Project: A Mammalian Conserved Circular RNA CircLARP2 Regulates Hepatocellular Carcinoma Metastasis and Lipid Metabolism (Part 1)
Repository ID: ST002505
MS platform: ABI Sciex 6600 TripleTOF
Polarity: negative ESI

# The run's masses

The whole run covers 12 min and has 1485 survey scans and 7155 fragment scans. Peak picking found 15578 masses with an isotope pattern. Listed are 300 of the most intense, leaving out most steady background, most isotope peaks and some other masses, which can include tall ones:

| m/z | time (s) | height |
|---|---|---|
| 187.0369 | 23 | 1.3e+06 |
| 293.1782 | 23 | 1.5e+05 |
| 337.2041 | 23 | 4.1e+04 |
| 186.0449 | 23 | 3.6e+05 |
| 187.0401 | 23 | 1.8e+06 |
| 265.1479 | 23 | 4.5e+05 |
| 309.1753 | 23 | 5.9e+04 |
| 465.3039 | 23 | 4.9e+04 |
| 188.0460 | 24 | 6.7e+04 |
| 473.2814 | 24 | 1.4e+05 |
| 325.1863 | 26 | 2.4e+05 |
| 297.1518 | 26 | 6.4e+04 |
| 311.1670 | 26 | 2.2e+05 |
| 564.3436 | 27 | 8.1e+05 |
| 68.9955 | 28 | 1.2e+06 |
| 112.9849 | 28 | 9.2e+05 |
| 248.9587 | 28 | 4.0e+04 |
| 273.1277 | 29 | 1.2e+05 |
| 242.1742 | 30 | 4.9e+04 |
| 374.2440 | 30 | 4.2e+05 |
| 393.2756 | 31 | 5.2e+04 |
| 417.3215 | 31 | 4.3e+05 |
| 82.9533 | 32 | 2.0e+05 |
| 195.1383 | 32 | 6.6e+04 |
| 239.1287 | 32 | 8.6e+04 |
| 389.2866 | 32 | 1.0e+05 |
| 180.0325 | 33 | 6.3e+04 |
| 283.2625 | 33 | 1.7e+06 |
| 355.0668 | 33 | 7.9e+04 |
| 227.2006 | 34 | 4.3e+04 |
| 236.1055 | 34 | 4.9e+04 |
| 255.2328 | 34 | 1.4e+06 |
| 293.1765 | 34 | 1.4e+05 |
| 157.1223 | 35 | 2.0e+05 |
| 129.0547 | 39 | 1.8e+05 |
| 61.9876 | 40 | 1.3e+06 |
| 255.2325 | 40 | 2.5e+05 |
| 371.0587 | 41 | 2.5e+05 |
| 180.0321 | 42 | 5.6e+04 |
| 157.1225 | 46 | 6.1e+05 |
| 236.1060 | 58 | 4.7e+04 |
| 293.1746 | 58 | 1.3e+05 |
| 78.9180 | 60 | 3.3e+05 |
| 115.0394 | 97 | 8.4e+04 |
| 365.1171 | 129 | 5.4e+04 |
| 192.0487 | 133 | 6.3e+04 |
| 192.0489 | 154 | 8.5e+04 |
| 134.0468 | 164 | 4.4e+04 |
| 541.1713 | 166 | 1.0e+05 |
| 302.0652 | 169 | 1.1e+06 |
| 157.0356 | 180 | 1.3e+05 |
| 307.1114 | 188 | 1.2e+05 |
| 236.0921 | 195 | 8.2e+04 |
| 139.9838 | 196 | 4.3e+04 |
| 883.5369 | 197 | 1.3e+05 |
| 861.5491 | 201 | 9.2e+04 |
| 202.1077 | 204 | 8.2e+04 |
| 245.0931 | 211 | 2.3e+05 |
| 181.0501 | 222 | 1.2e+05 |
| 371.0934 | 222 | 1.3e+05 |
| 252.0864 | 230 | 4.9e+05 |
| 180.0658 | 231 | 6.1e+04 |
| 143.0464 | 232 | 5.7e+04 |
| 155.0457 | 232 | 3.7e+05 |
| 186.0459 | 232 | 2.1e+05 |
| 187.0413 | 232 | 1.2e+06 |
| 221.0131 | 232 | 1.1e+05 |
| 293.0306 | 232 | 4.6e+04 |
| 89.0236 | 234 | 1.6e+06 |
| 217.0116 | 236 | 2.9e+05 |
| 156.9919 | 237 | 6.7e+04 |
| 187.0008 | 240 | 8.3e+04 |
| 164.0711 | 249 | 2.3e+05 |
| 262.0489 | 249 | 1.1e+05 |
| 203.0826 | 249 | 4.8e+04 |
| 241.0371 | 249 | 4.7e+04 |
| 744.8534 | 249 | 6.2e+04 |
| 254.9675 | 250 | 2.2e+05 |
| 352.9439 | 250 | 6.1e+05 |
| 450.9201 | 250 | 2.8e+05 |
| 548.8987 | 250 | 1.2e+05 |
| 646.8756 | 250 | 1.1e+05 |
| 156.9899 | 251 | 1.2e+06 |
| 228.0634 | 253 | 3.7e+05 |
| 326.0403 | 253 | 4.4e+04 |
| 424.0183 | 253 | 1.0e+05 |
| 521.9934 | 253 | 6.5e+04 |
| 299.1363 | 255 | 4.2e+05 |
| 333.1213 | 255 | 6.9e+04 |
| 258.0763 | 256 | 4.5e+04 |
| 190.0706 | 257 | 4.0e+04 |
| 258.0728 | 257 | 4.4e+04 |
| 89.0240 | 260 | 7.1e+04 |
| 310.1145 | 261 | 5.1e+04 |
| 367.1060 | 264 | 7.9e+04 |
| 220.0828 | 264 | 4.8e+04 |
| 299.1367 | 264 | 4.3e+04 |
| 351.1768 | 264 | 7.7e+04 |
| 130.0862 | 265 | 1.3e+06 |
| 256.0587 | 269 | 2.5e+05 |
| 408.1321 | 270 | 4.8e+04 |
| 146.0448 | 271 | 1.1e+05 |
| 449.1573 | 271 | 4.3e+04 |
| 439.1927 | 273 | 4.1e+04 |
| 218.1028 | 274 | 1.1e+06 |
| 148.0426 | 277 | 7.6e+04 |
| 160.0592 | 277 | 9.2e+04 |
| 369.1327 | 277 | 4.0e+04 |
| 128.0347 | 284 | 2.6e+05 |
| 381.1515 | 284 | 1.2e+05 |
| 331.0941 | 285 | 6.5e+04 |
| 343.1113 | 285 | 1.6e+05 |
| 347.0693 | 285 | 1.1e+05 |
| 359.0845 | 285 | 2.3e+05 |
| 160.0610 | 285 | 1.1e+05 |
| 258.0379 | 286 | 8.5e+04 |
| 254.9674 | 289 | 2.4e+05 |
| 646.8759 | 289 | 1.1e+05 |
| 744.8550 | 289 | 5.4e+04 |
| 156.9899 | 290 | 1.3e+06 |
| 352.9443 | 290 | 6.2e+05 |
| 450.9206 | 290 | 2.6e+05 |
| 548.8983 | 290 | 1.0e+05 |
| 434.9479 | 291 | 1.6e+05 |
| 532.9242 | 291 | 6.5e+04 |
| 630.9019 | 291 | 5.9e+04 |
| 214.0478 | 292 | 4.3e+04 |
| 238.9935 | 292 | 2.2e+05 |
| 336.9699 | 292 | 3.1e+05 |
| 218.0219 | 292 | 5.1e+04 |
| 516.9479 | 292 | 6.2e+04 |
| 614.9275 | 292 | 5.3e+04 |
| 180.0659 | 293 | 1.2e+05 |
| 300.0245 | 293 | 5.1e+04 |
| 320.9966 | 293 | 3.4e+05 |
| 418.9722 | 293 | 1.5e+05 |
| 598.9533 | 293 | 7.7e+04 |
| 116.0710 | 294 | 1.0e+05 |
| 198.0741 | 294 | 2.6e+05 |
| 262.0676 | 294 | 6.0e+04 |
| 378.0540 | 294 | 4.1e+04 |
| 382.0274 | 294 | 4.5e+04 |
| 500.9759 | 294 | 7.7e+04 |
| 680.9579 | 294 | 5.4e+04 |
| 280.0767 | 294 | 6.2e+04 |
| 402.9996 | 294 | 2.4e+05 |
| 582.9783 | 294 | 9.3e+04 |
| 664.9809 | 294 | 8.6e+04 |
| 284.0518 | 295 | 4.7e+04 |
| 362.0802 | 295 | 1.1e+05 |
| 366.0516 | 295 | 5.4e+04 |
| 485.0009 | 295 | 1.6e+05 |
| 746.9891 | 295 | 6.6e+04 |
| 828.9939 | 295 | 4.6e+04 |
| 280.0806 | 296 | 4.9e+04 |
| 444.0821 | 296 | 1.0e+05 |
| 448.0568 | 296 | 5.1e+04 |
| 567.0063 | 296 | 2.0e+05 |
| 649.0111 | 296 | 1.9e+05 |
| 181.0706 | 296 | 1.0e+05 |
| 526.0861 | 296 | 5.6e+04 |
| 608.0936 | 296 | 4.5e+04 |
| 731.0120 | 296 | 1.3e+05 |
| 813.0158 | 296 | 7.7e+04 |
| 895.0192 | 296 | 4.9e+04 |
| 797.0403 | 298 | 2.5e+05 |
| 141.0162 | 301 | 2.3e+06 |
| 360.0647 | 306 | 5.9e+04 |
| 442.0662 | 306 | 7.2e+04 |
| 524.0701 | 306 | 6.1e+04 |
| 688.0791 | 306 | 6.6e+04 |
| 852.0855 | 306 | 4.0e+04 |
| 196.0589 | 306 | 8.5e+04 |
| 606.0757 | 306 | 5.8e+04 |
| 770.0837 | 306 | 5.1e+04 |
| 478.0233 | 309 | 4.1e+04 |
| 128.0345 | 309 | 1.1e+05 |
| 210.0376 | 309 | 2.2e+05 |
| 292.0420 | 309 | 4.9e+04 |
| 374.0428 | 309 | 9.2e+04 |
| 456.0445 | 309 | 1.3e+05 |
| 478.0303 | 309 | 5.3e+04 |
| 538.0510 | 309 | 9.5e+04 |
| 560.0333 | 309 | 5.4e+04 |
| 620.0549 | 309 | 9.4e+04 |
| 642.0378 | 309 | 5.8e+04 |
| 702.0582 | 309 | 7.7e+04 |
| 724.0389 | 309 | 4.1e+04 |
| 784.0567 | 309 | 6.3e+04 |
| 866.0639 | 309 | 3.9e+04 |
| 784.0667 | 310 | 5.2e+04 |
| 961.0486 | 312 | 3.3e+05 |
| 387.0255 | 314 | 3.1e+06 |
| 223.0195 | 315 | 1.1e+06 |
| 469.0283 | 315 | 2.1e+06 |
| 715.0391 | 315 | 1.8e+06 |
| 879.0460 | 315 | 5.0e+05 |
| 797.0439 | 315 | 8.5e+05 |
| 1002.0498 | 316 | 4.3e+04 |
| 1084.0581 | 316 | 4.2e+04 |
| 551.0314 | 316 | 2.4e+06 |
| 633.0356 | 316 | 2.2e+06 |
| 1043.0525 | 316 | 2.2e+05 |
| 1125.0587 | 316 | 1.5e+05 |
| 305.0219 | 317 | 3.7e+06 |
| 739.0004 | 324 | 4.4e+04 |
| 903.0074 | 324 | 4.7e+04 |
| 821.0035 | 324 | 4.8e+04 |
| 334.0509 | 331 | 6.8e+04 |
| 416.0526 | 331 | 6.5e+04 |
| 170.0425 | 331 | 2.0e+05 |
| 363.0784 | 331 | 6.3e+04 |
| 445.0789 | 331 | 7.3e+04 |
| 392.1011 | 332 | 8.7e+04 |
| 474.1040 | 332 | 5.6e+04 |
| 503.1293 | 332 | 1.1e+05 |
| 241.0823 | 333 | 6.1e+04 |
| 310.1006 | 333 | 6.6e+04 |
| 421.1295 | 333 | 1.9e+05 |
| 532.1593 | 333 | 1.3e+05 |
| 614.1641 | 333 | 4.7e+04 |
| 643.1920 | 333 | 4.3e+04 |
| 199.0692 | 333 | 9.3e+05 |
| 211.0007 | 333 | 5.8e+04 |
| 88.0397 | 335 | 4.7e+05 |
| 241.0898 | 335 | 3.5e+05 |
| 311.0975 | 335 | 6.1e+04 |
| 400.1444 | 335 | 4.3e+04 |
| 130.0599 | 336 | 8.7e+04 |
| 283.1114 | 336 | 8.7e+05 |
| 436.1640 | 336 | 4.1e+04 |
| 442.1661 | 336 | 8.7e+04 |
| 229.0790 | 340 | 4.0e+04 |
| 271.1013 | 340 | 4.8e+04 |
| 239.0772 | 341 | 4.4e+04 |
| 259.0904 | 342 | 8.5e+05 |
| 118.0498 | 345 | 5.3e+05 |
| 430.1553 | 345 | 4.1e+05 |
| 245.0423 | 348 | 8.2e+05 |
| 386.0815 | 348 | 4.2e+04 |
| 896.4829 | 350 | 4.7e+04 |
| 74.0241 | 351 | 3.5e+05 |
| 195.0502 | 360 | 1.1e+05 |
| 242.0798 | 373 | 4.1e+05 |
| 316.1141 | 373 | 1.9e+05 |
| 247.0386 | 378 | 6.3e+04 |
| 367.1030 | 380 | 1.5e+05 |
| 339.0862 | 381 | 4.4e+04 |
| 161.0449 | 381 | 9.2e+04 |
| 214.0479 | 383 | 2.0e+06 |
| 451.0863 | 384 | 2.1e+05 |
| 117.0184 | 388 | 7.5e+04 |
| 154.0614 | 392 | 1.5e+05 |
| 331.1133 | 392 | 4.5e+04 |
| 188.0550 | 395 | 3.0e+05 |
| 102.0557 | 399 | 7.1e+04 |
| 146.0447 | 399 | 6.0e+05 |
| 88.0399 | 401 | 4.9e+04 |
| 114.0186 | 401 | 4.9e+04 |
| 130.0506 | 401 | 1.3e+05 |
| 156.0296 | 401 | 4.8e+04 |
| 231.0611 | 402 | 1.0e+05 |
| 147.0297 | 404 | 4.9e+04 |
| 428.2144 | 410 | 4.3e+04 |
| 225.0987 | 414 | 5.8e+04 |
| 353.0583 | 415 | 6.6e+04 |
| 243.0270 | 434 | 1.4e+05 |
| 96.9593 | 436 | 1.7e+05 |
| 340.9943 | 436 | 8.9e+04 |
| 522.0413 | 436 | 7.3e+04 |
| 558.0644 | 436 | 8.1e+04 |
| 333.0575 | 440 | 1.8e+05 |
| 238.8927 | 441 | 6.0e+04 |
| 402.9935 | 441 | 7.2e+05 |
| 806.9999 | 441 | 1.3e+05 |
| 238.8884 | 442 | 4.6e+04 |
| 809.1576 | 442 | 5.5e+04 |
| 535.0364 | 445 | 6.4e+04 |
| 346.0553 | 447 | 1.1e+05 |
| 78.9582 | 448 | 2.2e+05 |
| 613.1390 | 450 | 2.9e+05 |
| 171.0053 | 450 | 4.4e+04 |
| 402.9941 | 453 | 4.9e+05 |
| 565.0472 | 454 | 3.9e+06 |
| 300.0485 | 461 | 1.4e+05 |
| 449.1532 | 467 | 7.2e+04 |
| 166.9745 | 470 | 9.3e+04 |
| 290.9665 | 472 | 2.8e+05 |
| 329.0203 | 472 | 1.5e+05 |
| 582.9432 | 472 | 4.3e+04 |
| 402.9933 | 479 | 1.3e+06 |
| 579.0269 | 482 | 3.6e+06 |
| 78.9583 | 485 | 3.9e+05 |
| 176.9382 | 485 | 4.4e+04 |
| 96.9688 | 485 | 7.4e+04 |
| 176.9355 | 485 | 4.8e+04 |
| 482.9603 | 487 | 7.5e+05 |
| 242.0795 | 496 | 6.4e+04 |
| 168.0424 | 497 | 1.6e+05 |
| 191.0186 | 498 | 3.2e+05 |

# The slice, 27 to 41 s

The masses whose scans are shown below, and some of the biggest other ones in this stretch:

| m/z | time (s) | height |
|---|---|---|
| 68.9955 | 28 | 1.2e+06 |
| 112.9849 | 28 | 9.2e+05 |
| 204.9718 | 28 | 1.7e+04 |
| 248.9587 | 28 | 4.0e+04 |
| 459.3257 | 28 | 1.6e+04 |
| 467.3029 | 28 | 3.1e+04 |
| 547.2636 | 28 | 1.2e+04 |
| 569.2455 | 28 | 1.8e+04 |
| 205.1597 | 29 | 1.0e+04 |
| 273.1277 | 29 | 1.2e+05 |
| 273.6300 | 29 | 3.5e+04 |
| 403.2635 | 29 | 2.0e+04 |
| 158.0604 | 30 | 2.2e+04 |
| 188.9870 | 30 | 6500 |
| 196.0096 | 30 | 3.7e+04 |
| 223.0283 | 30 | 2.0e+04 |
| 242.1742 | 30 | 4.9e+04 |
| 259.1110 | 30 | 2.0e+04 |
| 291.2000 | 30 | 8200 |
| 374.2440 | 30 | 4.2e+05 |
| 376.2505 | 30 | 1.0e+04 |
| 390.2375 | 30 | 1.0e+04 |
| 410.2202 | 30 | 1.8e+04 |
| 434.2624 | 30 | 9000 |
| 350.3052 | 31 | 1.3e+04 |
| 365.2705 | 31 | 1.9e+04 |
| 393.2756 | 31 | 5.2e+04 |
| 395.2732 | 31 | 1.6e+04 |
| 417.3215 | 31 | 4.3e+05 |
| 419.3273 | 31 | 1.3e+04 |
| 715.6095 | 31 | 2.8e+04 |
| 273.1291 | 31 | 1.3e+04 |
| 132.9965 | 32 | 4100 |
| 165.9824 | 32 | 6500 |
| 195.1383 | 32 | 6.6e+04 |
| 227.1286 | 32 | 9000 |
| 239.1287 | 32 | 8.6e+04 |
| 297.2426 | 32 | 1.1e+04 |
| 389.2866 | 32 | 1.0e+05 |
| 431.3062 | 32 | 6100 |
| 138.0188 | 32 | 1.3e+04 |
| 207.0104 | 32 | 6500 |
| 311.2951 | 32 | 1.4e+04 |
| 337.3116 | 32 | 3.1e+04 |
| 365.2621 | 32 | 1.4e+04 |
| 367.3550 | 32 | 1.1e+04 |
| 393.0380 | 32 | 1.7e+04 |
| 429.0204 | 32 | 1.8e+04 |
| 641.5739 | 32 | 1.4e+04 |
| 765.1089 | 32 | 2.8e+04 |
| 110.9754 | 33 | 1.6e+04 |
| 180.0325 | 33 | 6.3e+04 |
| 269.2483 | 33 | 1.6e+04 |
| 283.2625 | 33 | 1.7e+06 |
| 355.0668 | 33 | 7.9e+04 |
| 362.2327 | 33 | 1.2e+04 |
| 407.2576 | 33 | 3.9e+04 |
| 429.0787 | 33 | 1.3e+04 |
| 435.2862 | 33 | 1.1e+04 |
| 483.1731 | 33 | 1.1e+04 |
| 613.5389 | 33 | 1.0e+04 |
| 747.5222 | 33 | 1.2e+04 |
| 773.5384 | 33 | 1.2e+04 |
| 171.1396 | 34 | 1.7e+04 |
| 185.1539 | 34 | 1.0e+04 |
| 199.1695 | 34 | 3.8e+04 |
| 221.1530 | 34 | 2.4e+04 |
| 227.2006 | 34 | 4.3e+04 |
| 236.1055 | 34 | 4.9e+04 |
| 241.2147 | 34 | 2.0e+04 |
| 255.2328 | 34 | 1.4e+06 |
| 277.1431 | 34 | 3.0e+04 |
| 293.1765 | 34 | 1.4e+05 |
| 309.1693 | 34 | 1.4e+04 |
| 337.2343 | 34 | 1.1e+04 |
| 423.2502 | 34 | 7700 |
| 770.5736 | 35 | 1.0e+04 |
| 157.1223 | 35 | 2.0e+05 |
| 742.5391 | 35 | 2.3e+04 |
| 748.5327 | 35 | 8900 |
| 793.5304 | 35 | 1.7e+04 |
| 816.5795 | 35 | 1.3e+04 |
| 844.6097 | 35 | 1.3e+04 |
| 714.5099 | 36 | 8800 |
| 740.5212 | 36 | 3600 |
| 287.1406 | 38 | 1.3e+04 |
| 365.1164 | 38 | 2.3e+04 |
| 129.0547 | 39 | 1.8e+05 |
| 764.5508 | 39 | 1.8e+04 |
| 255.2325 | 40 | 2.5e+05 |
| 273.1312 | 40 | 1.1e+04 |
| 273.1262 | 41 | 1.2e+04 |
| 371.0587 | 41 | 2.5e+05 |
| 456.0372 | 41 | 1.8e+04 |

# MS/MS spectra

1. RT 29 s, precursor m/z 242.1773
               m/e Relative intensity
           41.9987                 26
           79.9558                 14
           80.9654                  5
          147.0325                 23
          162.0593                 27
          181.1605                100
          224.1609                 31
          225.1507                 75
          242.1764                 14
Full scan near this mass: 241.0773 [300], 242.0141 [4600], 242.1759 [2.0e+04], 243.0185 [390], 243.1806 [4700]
C13H24NO3-; most likely C13H25NO3 as [M-H]-. No structure assigned. Class: Fatty Acyls.
Peak formulas, by exact mass:
- 41.9987 CNO-
- 181.1605 C12H21O- loss of CH3NO2
- 225.1507 C13H21O3- loss of NH3
- 242.1764 C13H24NO3- precursor
Possible structures for C13H25NO3 [M-H]- (probability):
- 13-amino-13-oxotridecanoic acid, NC(=O)CCCCCCCCCCCC(=O)O (in silico) (0.16)
- other (0.84)

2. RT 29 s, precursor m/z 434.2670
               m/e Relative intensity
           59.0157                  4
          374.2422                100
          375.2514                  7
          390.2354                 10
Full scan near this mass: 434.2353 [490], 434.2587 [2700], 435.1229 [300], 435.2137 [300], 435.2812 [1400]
C23H36N3O5-; most likely C21H33N3O3 as [M+CH3COO]-. No structure assigned. Class: Benzene and substituted derivatives.
Peak formulas, by exact mass:
- 374.2422 C21H32N3O3- loss of C2H4O2
Possible structures for C21H33N3O3 [M+CH3COO]- (probability):
- CC(C)(C)C(=O)Nc1cc(NC(=O)C(C)(C)C)cc(NC(=O)C(C)(C)C)c1 (0.49)
- N-[3,5-bis(3-methylbutanoylamino)phenyl]-3-methylbutanamide, CC(C)CC(=O)Nc1cc(NC(=O)CC(C)C)cc(NC(=O)CC(C)C)c1 (0.04)
- other (0.47)

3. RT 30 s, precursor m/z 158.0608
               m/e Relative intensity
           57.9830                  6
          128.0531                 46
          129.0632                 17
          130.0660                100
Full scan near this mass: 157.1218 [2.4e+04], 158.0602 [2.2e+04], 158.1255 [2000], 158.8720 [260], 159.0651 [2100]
C10H8NO-; most likely C10H9NO as [M-H]-. No structure assigned. Class: Indoles and derivatives.
Peak formulas, by exact mass:
- 130.0660 C9H8N- loss of CO
Possible structures for C10H9NO [M-H]- (probability):
- Indole-3-acetaldehyde, O=CCc1c[nH]c2ccccc12 (0.27)
- Cc1[nH]c2ccccc2c1C=O (0.05)
- 4-methyl-1H-indole-3-carbaldehyde, Cc1cccc2[nH]cc(C=O)c12 (0.04)
- other (0.64)

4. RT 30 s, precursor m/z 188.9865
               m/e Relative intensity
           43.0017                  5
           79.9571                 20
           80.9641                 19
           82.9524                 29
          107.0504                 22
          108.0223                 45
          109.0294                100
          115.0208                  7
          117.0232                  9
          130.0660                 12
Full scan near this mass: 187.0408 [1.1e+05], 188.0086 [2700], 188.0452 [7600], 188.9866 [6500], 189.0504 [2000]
C6H5O5S-; most likely C6H6O5S as [M-H]-. No structure assigned.
Peak formulas, by exact mass:
- 80.9641 HO3S-
- 108.0223 C6H4O2-•
- 109.0294 C6H5O2- loss of SO3
Possible structures for C6H6O5S [M-H]- (probability):
- Dobesilic acid, O=S(=O)(O)c1cc(O)ccc1O (0.25)
- Quinol sulfate, O=S(=O)(O)Oc1ccc(O)cc1 (0.16)
- other (0.59)

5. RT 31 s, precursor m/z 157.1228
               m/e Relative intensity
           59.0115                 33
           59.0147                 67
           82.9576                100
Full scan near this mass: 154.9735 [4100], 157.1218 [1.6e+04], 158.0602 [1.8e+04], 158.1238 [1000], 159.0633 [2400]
Composition C9H17O2-; not identified further. Some main peaks are unassigned, so the spectrum may be mixed.

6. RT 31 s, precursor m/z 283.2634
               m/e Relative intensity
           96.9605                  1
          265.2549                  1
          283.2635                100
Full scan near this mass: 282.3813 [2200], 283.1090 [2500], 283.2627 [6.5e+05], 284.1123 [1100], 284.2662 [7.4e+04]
Tentative composition C18H35O2-.

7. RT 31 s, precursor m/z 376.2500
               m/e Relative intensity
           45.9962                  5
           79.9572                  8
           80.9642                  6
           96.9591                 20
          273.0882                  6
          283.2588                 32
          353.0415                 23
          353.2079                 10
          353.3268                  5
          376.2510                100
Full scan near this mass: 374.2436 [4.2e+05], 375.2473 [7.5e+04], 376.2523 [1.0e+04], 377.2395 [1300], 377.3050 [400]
Tentative composition C21H32N3O3-. What was isolated is the M+2 isotope of that ion.

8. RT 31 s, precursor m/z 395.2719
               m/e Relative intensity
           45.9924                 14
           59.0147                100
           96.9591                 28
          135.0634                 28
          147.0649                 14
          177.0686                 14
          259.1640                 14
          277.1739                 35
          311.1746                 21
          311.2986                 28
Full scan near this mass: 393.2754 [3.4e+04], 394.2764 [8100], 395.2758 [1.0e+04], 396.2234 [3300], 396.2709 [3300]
Small ions: 59.0147 C2H3O2-. Formula: undetermined. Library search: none.

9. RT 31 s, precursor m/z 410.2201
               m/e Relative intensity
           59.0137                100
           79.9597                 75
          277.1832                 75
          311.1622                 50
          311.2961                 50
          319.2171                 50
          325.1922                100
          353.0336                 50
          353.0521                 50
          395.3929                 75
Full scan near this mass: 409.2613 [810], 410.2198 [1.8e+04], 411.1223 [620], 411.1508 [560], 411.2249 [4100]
Comes out with scan 2, and the two masses fit one molecule, C21H33N3O3, as [M+CH3COO]- there and [M+Cl]- here. From this scan alone: Small ions: 59.0137 C2H3O2-. Formula: undetermined. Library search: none.

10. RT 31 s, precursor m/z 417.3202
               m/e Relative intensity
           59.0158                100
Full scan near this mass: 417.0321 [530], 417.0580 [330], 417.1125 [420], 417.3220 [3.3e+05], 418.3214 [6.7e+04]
Composition C23H45O6-; not identified further. This scan alone may not settle the call. Some main peaks are unassigned, so the spectrum may be mixed.

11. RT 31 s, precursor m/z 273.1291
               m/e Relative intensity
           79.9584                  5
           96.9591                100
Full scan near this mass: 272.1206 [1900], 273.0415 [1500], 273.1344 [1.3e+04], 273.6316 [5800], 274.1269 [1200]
Reads as multiply charged ion. Another ion of the same compound would help confirm this.

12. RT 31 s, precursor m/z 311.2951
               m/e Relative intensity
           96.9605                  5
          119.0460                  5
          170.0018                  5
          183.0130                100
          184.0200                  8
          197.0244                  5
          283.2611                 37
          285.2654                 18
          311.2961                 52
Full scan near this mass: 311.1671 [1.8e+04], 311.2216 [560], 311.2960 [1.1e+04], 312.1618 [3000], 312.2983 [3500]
Tentative composition C20H39O2-. This scan alone may not settle the call. The spectrum may be mixed.

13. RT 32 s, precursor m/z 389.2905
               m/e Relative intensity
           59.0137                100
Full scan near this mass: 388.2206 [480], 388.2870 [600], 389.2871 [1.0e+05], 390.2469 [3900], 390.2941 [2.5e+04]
Tentative composition C21H41O6-.
Peak formulas, by exact mass:
- 59.0137 C2H3O2-

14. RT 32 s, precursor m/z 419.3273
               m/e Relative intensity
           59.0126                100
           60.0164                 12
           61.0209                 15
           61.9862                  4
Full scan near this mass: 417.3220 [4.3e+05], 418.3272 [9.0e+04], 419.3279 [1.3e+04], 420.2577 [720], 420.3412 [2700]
Tentative composition C23H45O6-. What was isolated is the M+2 isotope of that ion.

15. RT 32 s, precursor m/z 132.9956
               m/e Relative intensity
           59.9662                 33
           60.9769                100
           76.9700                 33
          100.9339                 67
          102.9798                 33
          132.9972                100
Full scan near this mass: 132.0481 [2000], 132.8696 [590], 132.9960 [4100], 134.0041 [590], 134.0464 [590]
Reads as inorganic or metal-containing ion.

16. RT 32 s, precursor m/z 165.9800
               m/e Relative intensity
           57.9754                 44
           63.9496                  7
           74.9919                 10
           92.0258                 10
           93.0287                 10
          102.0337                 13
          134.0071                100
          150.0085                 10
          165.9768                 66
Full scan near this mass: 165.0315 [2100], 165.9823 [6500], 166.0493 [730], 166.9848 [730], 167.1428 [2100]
Tentative formulas, best first: C7H4NS2-, score 0.65. If right, neutral C7H5NS2, [M-H]-. Under C7H4NS2-: assigned product ions: 134.0071 C7H4NS-, 102.0337 C7H4N-, 57.9754 CNS-. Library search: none.

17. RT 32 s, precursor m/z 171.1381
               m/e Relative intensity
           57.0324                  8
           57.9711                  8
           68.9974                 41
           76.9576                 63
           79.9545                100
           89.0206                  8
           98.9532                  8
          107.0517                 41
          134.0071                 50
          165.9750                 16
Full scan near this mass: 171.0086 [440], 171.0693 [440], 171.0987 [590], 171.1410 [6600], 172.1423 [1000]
Tentative composition C10H19O2-. May be an in-source fragment. Some main peaks are unassigned, so the spectrum may be mixed.

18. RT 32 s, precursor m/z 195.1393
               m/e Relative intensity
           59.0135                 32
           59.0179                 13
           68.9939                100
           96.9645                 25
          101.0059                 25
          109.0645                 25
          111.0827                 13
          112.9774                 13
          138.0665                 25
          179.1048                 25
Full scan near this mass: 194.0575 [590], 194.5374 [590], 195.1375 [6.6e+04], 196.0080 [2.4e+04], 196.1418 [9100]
Small ions: 59.0135 C2H3O2-. Formula: undetermined. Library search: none.

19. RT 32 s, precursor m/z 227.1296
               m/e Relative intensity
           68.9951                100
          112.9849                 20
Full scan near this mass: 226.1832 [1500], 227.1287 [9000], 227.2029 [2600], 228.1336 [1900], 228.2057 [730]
Tentative composition C12H19O4-. Some main peaks are unassigned, so the spectrum may be mixed.

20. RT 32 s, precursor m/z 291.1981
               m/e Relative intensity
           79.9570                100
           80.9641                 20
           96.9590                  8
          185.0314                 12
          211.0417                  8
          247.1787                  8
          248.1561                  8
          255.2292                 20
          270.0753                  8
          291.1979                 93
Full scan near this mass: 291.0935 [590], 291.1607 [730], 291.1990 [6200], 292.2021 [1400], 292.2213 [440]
C15H31O3S-; most likely C15H32O3S as [M-H]-. No structure assigned. Class: Organic sulfonic acids and derivatives. This scan alone may not settle the call.
Peak formulas, by exact mass:
- 80.9641 HO3S-
- 291.1979 C15H31O3S- precursor
Possible structures for C15H32O3S [M-H]- (probability):
- pentadecane-1-sulfonic acid, CCCCCCCCCCCCCCCS(=O)(=O)O (0.23)
- other (0.77)

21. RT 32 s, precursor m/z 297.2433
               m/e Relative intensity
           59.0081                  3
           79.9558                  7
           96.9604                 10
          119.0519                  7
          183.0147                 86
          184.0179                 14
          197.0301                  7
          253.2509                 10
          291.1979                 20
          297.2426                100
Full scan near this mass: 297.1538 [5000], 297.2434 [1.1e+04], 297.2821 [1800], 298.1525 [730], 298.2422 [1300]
Tentative composition C18H33O3-.

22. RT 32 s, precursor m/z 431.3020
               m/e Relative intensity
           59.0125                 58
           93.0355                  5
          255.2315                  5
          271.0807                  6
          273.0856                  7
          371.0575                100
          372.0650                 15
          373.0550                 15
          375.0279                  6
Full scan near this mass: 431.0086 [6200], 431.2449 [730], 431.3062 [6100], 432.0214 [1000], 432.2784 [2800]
Tentative composition C23H43O7-. Some main peaks are unassigned, so the spectrum may be mixed. The spectrum may be mixed.

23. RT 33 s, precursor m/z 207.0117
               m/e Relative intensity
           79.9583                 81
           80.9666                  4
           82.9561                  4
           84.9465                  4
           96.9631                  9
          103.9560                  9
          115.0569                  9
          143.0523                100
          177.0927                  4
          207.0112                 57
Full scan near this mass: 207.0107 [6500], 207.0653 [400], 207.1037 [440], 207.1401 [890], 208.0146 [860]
Composition C10H7O3S-; not identified further. This scan alone may not settle the call.

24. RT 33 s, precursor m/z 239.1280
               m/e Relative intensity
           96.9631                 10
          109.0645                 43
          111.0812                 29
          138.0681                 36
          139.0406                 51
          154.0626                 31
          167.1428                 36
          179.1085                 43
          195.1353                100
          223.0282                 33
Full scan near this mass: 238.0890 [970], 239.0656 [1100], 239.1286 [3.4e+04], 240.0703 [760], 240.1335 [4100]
Composition C13H19O4-; not identified further.
Peak formulas, by exact mass:
- 111.0812 C7H11O-
- 138.0681 C8H10O2-•
- 139.0406 C7H7O3-
- 154.0626 C8H10O3-•
- 167.1428 C11H19O- loss of C2O3
- 179.1085 C11H15O2- loss of C2H4O2

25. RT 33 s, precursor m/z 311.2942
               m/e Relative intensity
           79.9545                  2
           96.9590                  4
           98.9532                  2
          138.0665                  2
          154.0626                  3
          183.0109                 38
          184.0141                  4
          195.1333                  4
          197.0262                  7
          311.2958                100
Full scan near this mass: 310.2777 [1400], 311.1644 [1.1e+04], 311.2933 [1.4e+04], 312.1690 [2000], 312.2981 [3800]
Tentative composition C20H39O2-. This scan alone may not settle the call. The spectrum may be mixed.

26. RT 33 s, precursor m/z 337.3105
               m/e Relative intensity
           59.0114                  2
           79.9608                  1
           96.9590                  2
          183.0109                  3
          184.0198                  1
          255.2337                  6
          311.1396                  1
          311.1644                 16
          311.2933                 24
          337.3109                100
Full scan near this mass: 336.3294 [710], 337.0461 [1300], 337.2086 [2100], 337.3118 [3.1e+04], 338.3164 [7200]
Tentative composition C22H41O2-. This scan alone may not settle the call.
Peak formulas, by exact mass:
- 255.2337 C16H31O2- loss of C6H10
- 311.2933 C20H39O2- loss of C2H2
- 337.3109 C22H41O2- precursor

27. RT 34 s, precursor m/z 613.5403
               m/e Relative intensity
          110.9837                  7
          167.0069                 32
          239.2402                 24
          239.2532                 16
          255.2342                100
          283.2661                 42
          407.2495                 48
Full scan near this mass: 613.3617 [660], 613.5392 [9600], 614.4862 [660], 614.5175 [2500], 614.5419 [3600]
Tentative composition C37H73O6-.

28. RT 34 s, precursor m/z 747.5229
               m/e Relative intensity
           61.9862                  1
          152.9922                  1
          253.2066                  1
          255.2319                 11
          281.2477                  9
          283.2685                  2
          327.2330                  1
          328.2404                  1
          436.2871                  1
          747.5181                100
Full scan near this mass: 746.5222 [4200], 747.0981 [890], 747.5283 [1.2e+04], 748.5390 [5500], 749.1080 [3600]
Tentative composition C40H76O10P-.
Peak formulas, by exact mass:
- 255.2319 C16H31O2-
- 281.2477 C18H33O2-
- 327.2330 C22H31O2-
- 747.5181 C40H76O10P- precursor

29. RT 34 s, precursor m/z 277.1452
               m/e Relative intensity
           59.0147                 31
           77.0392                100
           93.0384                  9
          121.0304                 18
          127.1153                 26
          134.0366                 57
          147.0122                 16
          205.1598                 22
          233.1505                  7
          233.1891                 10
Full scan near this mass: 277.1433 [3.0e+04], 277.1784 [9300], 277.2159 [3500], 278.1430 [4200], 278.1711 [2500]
C16H21O4-; most likely C16H22O4 as [M-H]-. No structure assigned.
Peak formulas, by exact mass:
- 59.0147 C2H3O2-
- 77.0392 C6H5-
- 134.0366 C8H6O2-•
- 205.1598 C14H21O- loss of C2O3
Possible structures for C16H22O4 [M-H]- (probability):
- MEHP, CCCCC(CC)COC(=O)c1ccccc1C(=O)O (0.12)
- Octyl hydrogen phthalate, CCCCCCCCOC(=O)c1ccccc1C(=O)O (0.08)
- Dibutyl phthalate, CCCCOC(=O)c1ccccc1C(=O)OCCCC (0.06)
- other (0.74)

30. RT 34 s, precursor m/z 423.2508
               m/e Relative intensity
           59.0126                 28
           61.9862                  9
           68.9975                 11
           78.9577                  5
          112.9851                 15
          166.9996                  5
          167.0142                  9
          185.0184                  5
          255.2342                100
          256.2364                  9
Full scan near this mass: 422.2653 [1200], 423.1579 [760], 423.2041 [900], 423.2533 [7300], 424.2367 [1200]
[M-H]- of C20H41O7P; probably CCCCCCCCCCCCCCCC(=O)OCC(O)COP(=O)(O)OC or a near isomer.
Peak formulas, by exact mass:
- 68.9975 C3HO2-
- 255.2342 C16H31O2-

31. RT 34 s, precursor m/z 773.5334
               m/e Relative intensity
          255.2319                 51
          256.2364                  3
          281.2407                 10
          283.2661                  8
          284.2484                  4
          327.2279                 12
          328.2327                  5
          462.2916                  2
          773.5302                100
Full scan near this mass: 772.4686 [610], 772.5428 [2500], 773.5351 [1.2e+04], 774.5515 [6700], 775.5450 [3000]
Tentative composition C42H78O10P-.
Peak formulas, by exact mass:
- 255.2319 C16H31O2-
- 327.2279 C15H36O5P-
- 773.5302 C42H78O10P- precursor

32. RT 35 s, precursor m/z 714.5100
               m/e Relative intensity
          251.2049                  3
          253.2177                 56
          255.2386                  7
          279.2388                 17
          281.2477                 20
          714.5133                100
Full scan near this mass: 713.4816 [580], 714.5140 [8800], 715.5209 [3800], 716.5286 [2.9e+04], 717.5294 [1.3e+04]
[M-H]- of PE 16:1_18:1, C39H74NO8P (rule-based lipid annotation).
Peak formulas, by exact mass:
- 253.2177 C16H29O2-
- 281.2477 C18H33O2-
- 714.5133 C39H73NO8P- precursor

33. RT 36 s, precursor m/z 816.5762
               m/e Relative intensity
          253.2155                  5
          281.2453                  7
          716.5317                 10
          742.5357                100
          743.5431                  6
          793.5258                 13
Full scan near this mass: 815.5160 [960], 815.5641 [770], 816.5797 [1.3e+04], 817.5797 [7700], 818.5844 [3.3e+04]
Composition C44H83NO10P-; not identified further. Class: Glycerophospholipids.
Peak formulas, by exact mass:
- 253.2155 C16H29O2-
- 742.5357 C41H77NO8P- loss of C3H6O2

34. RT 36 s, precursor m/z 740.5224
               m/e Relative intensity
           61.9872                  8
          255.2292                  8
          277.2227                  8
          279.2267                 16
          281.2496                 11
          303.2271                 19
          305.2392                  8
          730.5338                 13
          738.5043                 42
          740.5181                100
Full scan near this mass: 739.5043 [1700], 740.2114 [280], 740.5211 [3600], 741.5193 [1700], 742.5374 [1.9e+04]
Composition C41H75NO8P-; not identified further.

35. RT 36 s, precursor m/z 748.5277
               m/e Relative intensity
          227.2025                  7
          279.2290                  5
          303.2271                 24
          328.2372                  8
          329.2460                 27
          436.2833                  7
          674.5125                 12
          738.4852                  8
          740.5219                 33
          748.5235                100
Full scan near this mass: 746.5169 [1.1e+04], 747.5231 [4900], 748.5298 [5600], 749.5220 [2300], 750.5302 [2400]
Tentative composition C43H75NO7P-.

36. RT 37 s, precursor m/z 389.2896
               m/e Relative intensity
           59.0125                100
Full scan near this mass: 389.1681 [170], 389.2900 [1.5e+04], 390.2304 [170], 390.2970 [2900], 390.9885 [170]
Tentative composition C21H41O6-.

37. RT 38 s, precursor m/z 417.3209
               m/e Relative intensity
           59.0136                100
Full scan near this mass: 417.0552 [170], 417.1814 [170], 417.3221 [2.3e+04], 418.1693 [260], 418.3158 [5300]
Composition C23H45O6-; not identified further.
Peak formulas, by exact mass:
- 59.0136 C2H3O2-

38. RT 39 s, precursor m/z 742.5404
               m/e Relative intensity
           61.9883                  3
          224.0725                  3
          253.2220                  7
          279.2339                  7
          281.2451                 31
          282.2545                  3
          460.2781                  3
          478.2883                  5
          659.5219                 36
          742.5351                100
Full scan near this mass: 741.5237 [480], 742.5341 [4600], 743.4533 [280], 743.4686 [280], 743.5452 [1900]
Comes out with scan 33, which has this ion among its fragments, so it may be a piece formed before the scan. Without that clue: Composition C41H77NO8P-; not identified further.

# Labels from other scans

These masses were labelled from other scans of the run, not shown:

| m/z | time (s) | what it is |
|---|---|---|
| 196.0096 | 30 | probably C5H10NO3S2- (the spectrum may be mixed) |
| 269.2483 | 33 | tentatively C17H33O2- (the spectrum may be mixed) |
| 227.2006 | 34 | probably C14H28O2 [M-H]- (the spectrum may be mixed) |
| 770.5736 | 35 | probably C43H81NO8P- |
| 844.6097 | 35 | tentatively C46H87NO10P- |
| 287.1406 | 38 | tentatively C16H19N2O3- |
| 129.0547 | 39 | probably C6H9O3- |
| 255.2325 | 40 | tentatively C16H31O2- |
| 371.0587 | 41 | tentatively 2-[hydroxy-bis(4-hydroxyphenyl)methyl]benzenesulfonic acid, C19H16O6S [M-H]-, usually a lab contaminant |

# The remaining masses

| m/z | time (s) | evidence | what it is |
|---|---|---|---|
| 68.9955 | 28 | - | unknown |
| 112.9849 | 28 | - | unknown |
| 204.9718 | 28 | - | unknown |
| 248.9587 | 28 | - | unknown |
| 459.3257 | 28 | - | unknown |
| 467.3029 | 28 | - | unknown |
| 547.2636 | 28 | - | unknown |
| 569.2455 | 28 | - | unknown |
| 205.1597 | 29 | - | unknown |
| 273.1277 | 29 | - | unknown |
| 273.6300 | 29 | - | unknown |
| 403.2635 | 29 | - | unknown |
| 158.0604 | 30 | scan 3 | probably C10H9NO [M-H]- |
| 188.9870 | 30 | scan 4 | probably C6H6O5S [M-H]- |
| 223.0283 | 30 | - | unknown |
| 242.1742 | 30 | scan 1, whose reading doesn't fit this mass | unknown |
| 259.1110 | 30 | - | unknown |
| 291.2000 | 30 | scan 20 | probably C15H32O3S [M-H]- |
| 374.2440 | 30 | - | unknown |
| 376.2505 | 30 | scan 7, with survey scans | probably an isotope peak of 374.2440 |
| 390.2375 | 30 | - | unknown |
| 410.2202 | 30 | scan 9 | unknown |
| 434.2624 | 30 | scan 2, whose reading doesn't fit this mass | unknown |
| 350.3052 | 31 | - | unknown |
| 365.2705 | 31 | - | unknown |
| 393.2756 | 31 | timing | probably [M+Cl]- of the molecule that gives 417.3215 (C21H42O4) |
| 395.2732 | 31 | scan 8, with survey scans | probably an isotope peak of 393.2756 |
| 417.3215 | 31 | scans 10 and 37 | probably C23H45O6- (the spectrum may be mixed), which with 393.2756 and 715.6095 fits [M+CH3COO]- of C21H42O4 |
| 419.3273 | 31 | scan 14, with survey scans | probably an isotope peak of 417.3215 |
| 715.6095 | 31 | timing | probably [2M-H]- of the molecule that gives 417.3215 (C21H42O4) |
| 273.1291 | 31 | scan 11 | probably a multiply charged ion |
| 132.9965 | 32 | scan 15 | probably an inorganic or metal-containing ion |
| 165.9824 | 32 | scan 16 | unknown |
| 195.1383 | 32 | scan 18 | unknown |
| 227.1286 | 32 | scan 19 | tentatively C12H19O4- (the spectrum may be mixed) |
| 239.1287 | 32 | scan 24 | C13H19O4- |
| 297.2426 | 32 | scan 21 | tentatively C18H33O3- |
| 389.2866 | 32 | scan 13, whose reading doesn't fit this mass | unknown |
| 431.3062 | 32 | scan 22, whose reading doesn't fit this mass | unknown |
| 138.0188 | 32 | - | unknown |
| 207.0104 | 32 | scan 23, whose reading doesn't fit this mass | unknown |
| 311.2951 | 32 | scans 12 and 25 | tentatively C20H39O2- (the spectrum may be mixed) |
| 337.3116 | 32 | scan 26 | tentatively C22H41O2- |
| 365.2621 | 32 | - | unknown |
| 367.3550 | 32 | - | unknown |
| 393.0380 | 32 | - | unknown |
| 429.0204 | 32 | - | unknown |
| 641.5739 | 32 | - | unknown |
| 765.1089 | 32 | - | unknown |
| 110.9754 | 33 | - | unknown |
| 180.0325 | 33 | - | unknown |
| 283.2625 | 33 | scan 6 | tentatively C18H35O2- |
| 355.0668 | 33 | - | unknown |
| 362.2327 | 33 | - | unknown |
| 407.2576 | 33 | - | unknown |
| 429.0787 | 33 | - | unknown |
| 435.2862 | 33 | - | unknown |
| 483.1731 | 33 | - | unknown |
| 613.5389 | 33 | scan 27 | tentatively C37H73O6- |
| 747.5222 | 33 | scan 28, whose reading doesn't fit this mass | unknown |
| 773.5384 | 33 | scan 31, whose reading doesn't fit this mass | unknown |
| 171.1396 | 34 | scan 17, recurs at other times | tentatively C10H19O2- (the spectrum may be mixed) (perhaps background, or a peak's tail) |
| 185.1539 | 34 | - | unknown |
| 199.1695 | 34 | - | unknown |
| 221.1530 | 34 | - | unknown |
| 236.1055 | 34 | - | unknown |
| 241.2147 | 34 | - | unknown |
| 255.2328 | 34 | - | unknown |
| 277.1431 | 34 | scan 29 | probably C16H22O4 [M-H]- |
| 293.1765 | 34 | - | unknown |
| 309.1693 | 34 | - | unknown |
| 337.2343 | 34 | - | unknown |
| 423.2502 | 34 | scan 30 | likely CCCCCCCCCCCCCCCC(=O)OCC(O)COP(=O)(O)OC or an isomer, C20H41O7P [M-H]- |
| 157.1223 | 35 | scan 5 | probably C9H17O2- (the spectrum may be mixed) |
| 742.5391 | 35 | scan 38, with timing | C41H77NO8P-, probably an in-source fragment of the molecule that gives 816.5795 (C44H83NO10P-) |
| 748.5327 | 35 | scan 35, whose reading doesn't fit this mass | unknown |
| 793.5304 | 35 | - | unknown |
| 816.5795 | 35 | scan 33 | C44H83NO10P- |
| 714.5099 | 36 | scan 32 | PE 16:1_18:1, C39H74NO8P [M-H]- |
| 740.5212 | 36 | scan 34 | probably C41H75NO8P- |
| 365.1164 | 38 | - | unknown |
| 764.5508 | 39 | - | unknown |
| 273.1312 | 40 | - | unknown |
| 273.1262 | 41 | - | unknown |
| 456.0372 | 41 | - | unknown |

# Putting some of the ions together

- At 31 s, 3 masses probably come from one molecule, C21H42O4: 417.3215 [M+CH3COO]-, 393.2756 [M+Cl]- and 715.6095 [2M-H]-.